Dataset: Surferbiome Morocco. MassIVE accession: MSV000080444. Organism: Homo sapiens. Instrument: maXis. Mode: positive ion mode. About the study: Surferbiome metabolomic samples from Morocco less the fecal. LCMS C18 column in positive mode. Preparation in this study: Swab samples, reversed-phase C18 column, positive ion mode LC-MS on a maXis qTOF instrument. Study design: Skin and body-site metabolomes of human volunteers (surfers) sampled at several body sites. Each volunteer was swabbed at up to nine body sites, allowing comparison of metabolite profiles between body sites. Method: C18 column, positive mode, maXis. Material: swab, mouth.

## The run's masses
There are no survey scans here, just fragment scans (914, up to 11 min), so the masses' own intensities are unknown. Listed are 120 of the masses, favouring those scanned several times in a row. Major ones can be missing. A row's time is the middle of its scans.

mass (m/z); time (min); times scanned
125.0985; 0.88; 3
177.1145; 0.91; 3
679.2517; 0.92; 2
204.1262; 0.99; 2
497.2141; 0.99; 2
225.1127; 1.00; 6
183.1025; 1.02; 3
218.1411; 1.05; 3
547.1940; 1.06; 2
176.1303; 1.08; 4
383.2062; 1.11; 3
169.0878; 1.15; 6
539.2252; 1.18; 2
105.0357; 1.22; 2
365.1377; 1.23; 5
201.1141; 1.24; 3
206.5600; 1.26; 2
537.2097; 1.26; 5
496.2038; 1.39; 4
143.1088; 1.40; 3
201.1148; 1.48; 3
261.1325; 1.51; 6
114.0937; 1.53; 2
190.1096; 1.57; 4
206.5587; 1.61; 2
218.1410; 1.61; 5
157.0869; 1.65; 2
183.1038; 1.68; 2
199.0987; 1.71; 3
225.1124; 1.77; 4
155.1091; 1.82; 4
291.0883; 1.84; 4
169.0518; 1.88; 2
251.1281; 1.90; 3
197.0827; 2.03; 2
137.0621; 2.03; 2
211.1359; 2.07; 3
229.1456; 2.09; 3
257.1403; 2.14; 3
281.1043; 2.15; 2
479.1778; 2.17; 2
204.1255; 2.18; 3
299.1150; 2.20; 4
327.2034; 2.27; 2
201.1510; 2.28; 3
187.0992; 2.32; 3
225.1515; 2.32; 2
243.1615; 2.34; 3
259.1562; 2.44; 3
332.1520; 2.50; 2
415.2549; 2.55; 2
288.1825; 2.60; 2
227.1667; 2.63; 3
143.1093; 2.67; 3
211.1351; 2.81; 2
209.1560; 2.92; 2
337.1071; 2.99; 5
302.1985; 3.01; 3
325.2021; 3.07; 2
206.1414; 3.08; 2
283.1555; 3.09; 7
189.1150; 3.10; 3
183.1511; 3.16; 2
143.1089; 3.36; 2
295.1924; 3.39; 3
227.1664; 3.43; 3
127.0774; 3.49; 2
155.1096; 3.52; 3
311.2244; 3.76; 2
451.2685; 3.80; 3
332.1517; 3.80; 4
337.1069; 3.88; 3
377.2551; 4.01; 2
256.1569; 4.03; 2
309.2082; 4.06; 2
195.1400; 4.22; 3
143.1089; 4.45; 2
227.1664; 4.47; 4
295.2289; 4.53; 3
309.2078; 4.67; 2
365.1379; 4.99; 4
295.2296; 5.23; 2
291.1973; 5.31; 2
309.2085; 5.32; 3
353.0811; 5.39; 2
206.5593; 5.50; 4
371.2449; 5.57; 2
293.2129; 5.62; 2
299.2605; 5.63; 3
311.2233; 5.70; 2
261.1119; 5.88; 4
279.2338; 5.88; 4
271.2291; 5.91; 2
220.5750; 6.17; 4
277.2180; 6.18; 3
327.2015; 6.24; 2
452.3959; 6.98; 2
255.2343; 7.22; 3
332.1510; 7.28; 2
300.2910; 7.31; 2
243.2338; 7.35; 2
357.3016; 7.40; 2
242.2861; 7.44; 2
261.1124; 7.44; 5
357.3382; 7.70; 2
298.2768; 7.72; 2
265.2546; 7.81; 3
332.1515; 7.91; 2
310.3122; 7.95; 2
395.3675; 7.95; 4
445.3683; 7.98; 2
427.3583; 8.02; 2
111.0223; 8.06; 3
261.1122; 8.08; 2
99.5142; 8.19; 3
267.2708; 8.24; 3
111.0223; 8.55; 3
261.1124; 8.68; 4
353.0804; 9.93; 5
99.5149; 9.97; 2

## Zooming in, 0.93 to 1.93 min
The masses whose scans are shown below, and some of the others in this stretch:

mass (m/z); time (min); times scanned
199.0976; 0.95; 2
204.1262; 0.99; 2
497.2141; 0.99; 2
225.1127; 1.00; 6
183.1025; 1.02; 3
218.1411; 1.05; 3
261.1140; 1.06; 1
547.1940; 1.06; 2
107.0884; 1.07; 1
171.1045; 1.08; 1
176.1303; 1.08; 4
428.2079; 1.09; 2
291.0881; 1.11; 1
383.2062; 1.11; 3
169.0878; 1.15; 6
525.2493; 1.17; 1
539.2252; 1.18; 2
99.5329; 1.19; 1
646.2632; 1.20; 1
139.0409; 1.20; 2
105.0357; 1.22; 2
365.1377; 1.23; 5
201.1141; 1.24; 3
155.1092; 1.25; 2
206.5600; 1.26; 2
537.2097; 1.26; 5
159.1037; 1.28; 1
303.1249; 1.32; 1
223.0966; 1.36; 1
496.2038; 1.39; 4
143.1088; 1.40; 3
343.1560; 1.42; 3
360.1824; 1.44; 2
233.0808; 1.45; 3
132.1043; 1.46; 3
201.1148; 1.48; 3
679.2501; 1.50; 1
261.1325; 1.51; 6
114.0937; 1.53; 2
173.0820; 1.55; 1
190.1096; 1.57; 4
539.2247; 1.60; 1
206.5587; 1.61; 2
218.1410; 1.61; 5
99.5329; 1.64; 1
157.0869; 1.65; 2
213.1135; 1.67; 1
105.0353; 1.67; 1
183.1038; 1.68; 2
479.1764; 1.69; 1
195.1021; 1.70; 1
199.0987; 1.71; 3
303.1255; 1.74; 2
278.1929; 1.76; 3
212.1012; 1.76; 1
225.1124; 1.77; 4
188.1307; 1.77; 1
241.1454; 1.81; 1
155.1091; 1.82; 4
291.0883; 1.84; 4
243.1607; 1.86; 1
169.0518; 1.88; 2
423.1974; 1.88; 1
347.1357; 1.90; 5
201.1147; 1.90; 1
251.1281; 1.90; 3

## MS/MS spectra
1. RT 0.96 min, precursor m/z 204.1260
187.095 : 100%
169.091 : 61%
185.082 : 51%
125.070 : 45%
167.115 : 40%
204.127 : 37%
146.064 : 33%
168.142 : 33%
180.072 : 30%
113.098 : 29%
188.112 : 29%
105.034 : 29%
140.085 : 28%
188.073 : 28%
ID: Tentative composition C9H18NO4+. This scan alone may not settle the call. Much of the strong signal is not assigned to this ion.

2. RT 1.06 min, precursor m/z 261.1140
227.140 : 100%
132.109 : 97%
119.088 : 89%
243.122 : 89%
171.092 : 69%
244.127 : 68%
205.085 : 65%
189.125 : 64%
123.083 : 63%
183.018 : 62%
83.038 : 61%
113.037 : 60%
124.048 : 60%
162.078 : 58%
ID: Tentative composition C13H18NaO4+. Another ion of the same compound would help confirm this. Much of the strong signal is not assigned to this ion.

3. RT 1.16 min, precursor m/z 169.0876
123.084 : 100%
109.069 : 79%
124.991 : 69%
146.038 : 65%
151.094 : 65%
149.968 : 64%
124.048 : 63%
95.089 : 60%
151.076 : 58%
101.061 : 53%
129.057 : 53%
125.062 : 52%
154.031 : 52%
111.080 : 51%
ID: No confident match or formula.

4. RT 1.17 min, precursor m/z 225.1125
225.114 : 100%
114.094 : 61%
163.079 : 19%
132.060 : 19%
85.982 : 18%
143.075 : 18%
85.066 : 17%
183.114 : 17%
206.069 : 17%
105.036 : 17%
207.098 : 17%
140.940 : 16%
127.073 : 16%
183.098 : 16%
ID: Low-mass fragments fit 114.094 C6H12NO+.

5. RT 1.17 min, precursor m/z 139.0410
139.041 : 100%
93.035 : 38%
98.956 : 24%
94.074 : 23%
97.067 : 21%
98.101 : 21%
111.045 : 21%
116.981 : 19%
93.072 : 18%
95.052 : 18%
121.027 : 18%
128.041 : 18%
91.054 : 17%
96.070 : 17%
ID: Tentative composition C7H7O3+. This scan alone may not settle the call.

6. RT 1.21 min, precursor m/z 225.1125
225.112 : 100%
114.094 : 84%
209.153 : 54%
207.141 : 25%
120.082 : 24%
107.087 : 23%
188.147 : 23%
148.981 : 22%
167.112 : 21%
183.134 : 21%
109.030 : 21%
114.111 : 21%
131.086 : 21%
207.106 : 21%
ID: Low-mass fragments fit 114.094 C6H12NO+, 107.087 C8H11+.

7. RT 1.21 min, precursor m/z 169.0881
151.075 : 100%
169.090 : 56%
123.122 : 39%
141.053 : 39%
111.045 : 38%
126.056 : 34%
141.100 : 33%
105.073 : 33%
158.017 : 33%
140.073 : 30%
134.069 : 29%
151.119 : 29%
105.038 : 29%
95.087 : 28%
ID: Mass differences fit CH2O2 + H2O to 105.073, C2H2O3 to 95.087. Low-mass fragments fit 95.087 C7H11+.

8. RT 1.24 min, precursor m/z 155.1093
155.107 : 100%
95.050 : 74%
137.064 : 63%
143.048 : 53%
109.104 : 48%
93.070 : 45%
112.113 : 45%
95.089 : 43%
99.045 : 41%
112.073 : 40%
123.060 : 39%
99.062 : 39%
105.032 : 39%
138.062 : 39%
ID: Ion formula C9H15O2+; adduct and structure open. This scan alone may not settle the call.

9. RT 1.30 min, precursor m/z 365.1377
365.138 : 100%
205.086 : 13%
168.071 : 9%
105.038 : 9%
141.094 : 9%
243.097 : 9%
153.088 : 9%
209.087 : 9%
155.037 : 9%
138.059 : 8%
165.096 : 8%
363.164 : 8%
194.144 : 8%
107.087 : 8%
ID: Tentative composition C20H22NaO5+. Another ion of the same compound would help confirm this.

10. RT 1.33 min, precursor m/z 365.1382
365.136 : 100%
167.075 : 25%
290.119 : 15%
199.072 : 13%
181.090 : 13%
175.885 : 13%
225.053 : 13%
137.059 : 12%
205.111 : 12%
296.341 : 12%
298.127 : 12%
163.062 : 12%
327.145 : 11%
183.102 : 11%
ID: Ion formula C20H22NaO5+; adduct and structure open. Another ion of the same compound would help confirm this.

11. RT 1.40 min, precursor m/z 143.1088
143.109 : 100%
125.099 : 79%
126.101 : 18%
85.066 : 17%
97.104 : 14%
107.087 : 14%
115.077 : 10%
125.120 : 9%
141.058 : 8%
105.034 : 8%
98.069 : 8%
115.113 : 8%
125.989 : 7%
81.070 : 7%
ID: Tentative composition C8H15O2+. (p = 0.88).
Candidates for C8H14O2 [M+H]+, with the chance of each:
  CCCC1CCCC(=O)O1, p=0.09
  4,7-dimethyloxepan-2-one, CC1CCC(C)OC(=O)C1, p=0.03
  6,7-dimethyloxepan-2-one, CC1CCCC(=O)OC1C, p=0.03
  none of these, p=0.85
Annotated peaks:
  m/z 143.109 precursor
  m/z 125.099 C8H13O+ loss of H2O
  m/z 115.113 C7H15O+ loss of CO
  m/z 115.077 C6H11O2+ loss of C2H4
  m/z 107.087 C8H11+ loss of 2 H2O
  m/z 85.066 C5H9O+ loss of C3H6O
  m/z 81.070 C6H9+ loss of C2H6O2

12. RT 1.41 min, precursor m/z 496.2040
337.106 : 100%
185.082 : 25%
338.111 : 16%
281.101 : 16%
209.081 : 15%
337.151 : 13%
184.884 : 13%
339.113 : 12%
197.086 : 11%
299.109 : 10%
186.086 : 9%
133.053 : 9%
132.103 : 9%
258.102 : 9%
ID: Tentative composition C20H34NO13+. This scan alone may not settle the call. (p = 0.84).
Annotated peaks:
  m/z 337.151 C14H25O9+
  m/z 209.081 C11H13O4+
  m/z 185.082 C9H13O4+

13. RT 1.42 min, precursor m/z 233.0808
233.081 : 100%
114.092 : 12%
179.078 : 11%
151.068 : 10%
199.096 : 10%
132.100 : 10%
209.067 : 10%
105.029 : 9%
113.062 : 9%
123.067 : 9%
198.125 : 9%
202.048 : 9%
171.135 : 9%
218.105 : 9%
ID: Low-mass fragments fit 113.062 C6H9O2+.

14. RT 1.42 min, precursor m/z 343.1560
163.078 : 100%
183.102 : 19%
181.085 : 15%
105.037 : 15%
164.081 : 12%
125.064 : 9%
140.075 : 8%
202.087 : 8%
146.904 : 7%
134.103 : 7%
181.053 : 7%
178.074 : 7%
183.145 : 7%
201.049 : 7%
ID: [M+H]+ of C20H22O5; probably Di(propylene glycol) dibenzoate, CC(COCC(C)OC(=O)c1ccccc1)OC(=O)c1ccccc1 or a near isomer. (p = 0.74).
Candidates for C20H22O5 [M+H]+, with the chance of each:
  Di(propylene glycol) dibenzoate, CC(COCC(C)OC(=O)c1ccccc1)OC(=O)c1ccccc1, p=0.43
  2-(2-benzoyloxypropoxy)propyl benzoate, CC(COC(=O)c1ccccc1)OCC(C)OC(=O)c1ccccc1, p=0.03
  none of these, p=0.54
Annotated peaks:
  m/z 183.102 C10H15O3+
  m/z 181.053 C9H9O4+
  m/z 163.078 C10H11O2+

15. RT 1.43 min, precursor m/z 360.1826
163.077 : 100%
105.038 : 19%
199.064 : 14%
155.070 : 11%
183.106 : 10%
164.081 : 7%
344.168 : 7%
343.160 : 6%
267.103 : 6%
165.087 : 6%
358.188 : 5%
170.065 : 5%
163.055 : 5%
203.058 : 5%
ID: Tentative composition C20H26NO5+. (p = 0.54).
Candidates for C20H22O5 [M+NH4]+, with the chance of each:
  Di(propylene glycol) dibenzoate, CC(COCC(C)OC(=O)c1ccccc1)OC(=O)c1ccccc1, p=0.21
  none of these, p=0.79
Annotated peaks:
  m/z 343.160 C20H23O5+ loss of NH3
  m/z 267.103 C17H15O3+
  m/z 163.077 C10H11O2+
  m/z 163.055 C13H7+

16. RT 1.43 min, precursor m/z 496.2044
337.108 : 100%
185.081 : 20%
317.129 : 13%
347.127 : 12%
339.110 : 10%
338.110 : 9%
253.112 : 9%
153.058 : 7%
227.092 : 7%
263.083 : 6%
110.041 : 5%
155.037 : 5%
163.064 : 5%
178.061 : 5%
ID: Tentative composition C20H34NO13+. This scan alone may not settle the call. Much of the strong signal is not assigned to this ion.

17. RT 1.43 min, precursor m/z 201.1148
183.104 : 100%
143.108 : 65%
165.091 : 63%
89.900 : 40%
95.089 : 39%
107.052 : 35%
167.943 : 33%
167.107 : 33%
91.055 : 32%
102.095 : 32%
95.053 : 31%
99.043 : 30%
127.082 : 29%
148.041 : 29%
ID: Tentative composition C10H17O4+. Much of the strong signal is not assigned to this ion.

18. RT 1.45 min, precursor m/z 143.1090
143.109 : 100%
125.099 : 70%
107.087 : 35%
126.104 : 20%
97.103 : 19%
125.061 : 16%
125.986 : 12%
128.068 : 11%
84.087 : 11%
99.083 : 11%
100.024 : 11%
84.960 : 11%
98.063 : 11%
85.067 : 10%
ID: Tentative composition C8H15O2+.

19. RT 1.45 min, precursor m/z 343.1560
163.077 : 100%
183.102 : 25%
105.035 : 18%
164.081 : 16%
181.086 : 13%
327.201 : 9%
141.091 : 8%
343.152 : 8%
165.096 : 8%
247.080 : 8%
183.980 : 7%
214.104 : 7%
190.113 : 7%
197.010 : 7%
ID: [M+H]+ of C20H22O5; probably Di(propylene glycol) dibenzoate, CC(COCC(C)OC(=O)c1ccccc1)OC(=O)c1ccccc1 or a near isomer. (p = 0.74).
Candidates for C20H22O5 [M+H]+, with the chance of each:
  Di(propylene glycol) dibenzoate, CC(COCC(C)OC(=O)c1ccccc1)OC(=O)c1ccccc1, p=0.43
  3-(2-benzoyloxypropoxy)propyl benzoate, CC(COCCCOC(=O)c1ccccc1)OC(=O)c1ccccc1, p=0.04
  2-(2-benzoyloxypropoxy)propyl benzoate, CC(COC(=O)c1ccccc1)OCC(C)OC(=O)c1ccccc1, p=0.03
  none of these, p=0.50
Annotated peaks:
  m/z 247.080 C17H11O2+
  m/z 183.102 C10H15O3+
  m/z 181.086 C10H13O3+
  m/z 163.077 C10H11O2+
  m/z 141.091 C8H13O2+
  m/z 105.035 C7H5O+

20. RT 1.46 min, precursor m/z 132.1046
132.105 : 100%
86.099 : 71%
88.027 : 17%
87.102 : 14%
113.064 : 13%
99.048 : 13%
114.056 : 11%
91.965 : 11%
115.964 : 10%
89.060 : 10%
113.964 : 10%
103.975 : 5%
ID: Mass differences fit CH2O2 to 86.099. Low-mass fragments fit 86.099 C5H12N+.

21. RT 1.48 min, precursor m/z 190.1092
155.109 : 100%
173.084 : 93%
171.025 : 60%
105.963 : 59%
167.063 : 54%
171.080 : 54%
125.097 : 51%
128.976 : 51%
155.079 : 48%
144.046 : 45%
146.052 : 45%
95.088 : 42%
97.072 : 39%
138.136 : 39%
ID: Tentative composition C8H16NO4+. This scan alone may not settle the call. Much of the strong signal is not assigned to this ion.

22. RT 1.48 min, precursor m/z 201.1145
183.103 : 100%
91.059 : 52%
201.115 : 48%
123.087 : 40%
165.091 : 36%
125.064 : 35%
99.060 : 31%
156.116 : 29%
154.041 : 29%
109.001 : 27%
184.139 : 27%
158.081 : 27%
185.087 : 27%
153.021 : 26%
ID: Tentative composition C10H17O4+. This scan alone may not settle the call. Much of the strong signal is not assigned to this ion.

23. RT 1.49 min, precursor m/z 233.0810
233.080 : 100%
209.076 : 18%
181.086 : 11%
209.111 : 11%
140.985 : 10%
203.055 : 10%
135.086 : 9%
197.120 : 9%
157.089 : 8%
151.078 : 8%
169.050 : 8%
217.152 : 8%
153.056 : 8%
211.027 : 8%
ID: Tentative composition C11H14NaO4+. Another ion of the same compound would help confirm this.

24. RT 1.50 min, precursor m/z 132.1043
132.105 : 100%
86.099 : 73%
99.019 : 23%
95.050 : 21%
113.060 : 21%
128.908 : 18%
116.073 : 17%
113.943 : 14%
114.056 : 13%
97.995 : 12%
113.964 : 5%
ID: Mass differences fit CH2O2 to 86.099. Low-mass fragments fit 116.073 C5H10NO2+.

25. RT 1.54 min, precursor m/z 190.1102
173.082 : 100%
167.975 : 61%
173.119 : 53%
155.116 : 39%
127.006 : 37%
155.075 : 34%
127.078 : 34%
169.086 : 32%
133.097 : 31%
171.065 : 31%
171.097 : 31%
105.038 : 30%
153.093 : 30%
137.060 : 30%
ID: Tentative composition C8H16NO4+. This scan alone may not settle the call. Much of the strong signal is not assigned to this ion.

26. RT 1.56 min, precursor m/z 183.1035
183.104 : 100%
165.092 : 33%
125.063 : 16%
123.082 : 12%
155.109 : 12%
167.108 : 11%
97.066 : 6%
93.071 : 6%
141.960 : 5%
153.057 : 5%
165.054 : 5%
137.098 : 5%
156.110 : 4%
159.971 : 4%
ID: Ion formula C10H15O3+; adduct and structure open. (p = 0.95).
Annotated peaks:
  m/z 183.104 precursor
  m/z 165.092 C10H13O2+ loss of H2O
  m/z 155.109 C9H15O2+ loss of CO
  m/z 153.057 C8H9O3+ loss of C2H6
  m/z 137.098 C9H13O+ loss of CH2O2
  m/z 123.082 C8H11O+ loss of C2H4O2
  m/z 97.066 C6H9O+ loss of C4H6O2
  m/z 93.071 C7H9+ loss of C3H6O3

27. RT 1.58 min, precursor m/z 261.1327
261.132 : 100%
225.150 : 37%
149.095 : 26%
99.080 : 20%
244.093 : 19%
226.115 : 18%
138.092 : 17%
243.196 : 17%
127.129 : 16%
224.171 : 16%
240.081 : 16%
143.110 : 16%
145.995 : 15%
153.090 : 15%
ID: Mass differences fit C6H10O5 to 99.080.

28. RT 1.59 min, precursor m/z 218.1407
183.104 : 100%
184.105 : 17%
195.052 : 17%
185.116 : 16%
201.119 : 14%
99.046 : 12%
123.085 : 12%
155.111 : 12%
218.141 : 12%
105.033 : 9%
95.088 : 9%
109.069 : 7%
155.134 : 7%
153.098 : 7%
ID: Ion formula C10H20NO4+; adduct and structure open. (p = 0.97).
Annotated peaks:
  m/z 218.141 precursor
  m/z 183.104 C10H15O3+ loss of H2O + NH3
  m/z 105.033 C7H5O+
  m/z 99.046 C5H7O2+

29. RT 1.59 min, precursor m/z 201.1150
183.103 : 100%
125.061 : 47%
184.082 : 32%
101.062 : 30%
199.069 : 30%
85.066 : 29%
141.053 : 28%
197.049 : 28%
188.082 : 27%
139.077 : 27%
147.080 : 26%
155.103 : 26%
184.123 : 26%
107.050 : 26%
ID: Tentative composition C10H17O4+.

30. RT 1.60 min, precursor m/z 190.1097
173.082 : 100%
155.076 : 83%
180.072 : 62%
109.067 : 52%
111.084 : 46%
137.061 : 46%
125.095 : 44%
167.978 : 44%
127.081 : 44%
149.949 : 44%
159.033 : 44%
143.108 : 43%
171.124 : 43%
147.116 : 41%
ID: Tentative composition C8H16NO4+. Much of the strong signal is not assigned to this ion.

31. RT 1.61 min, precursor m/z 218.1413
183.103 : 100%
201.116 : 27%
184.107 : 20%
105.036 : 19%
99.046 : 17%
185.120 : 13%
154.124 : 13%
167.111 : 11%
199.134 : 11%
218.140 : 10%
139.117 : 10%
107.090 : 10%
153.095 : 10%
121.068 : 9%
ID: Tentative composition C10H20NO4+. (p = 0.81).
Annotated peaks:
  m/z 218.140 precursor
  m/z 201.116 C10H17O4+ loss of NH3
  m/z 183.103 C10H15O3+ loss of H2O + NH3
  m/z 154.124 C9H16NO+ loss of CH2O2 + H2O
  m/z 105.036 C7H5O+
  m/z 99.046 C5H7O2+

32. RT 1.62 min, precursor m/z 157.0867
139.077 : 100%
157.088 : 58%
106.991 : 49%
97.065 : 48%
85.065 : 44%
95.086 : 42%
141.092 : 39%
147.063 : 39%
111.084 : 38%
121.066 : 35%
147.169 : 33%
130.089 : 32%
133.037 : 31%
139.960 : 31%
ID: Ion formula C8H13O3+; adduct and structure open.

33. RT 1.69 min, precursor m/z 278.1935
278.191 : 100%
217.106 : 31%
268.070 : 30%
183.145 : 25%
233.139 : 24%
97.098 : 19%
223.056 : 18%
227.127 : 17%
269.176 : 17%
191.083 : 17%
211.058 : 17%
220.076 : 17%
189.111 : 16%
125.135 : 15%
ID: Tentative composition C20H24N+. This scan alone may not settle the call. Much of the strong signal is not assigned to this ion.

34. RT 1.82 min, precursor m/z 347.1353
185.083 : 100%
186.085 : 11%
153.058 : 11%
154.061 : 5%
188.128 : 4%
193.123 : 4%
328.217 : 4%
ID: C15H23O9+; most likely C15H22O9 as [M+H]+. No structure assigned. (p = 0.81).
Annotated peaks:
  m/z 193.123 C12H17O2+
  m/z 185.083 C9H13O4+

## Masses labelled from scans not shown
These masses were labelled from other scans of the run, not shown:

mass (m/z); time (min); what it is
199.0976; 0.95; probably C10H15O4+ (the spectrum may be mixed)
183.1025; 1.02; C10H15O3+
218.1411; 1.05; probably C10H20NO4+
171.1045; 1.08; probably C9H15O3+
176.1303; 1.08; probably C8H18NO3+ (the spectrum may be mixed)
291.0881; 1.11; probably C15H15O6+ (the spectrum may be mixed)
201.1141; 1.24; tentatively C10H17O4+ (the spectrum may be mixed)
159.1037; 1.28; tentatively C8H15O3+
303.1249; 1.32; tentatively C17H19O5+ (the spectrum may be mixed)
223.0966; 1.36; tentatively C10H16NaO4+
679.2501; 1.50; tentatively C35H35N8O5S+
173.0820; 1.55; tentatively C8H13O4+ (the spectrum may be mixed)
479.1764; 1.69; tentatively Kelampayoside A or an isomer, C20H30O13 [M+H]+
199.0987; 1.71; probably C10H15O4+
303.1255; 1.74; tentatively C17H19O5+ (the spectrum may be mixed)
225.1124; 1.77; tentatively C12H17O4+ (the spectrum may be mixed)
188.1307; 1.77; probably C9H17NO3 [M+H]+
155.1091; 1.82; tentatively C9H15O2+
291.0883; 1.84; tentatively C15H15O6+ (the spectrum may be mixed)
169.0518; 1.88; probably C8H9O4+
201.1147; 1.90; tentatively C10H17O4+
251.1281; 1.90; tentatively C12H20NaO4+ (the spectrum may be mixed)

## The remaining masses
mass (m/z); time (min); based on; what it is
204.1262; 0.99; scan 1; tentatively C9H18NO4+ (the spectrum may be mixed)
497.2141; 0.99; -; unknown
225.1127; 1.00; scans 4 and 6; unknown
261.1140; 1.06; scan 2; tentatively C13H18NaO4+ (the spectrum may be mixed)
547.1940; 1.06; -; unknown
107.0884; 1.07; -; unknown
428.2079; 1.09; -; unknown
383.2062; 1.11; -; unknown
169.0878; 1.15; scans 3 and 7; unknown
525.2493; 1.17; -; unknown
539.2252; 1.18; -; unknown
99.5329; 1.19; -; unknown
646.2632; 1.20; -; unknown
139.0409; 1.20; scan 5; tentatively C7H7O3+
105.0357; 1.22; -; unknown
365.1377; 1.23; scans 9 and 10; tentatively C20H22NaO5+
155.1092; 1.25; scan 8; probably C9H15O2+
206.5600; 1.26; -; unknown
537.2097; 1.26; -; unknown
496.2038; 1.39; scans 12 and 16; tentatively C20H34NO13+
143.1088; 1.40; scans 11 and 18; tentatively C8H15O2+
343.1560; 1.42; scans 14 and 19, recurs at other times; likely Di(propylene glycol) dibenzoate or an isomer, C20H22O5 [M+H]+, usually a lab contaminant (perhaps background, or a peak's tail)
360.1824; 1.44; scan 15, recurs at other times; tentatively C20H26NO5+ (perhaps background, or a peak's tail)
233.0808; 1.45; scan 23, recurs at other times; tentatively C11H14NaO4+ (perhaps background, or a peak's tail)
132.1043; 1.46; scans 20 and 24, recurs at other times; unknown (perhaps background, or a peak's tail)
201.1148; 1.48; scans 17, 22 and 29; tentatively C10H17O4+ (the spectrum may be mixed)
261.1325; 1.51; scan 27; unknown
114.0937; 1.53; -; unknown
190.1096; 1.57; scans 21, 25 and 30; tentatively C8H16NO4+ (the spectrum may be mixed)
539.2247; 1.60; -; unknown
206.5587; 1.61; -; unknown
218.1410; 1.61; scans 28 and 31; C10H20NO4+
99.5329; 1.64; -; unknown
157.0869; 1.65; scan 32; probably C8H13O3+
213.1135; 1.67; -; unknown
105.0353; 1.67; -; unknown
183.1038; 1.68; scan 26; C10H15O3+
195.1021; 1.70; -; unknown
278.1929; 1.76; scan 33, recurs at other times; tentatively C20H24N+ (the spectrum may be mixed) (perhaps background, or a peak's tail)
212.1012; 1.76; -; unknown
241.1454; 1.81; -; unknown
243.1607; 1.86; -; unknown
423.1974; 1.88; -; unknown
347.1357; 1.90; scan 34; probably C15H22O9 [M+H]+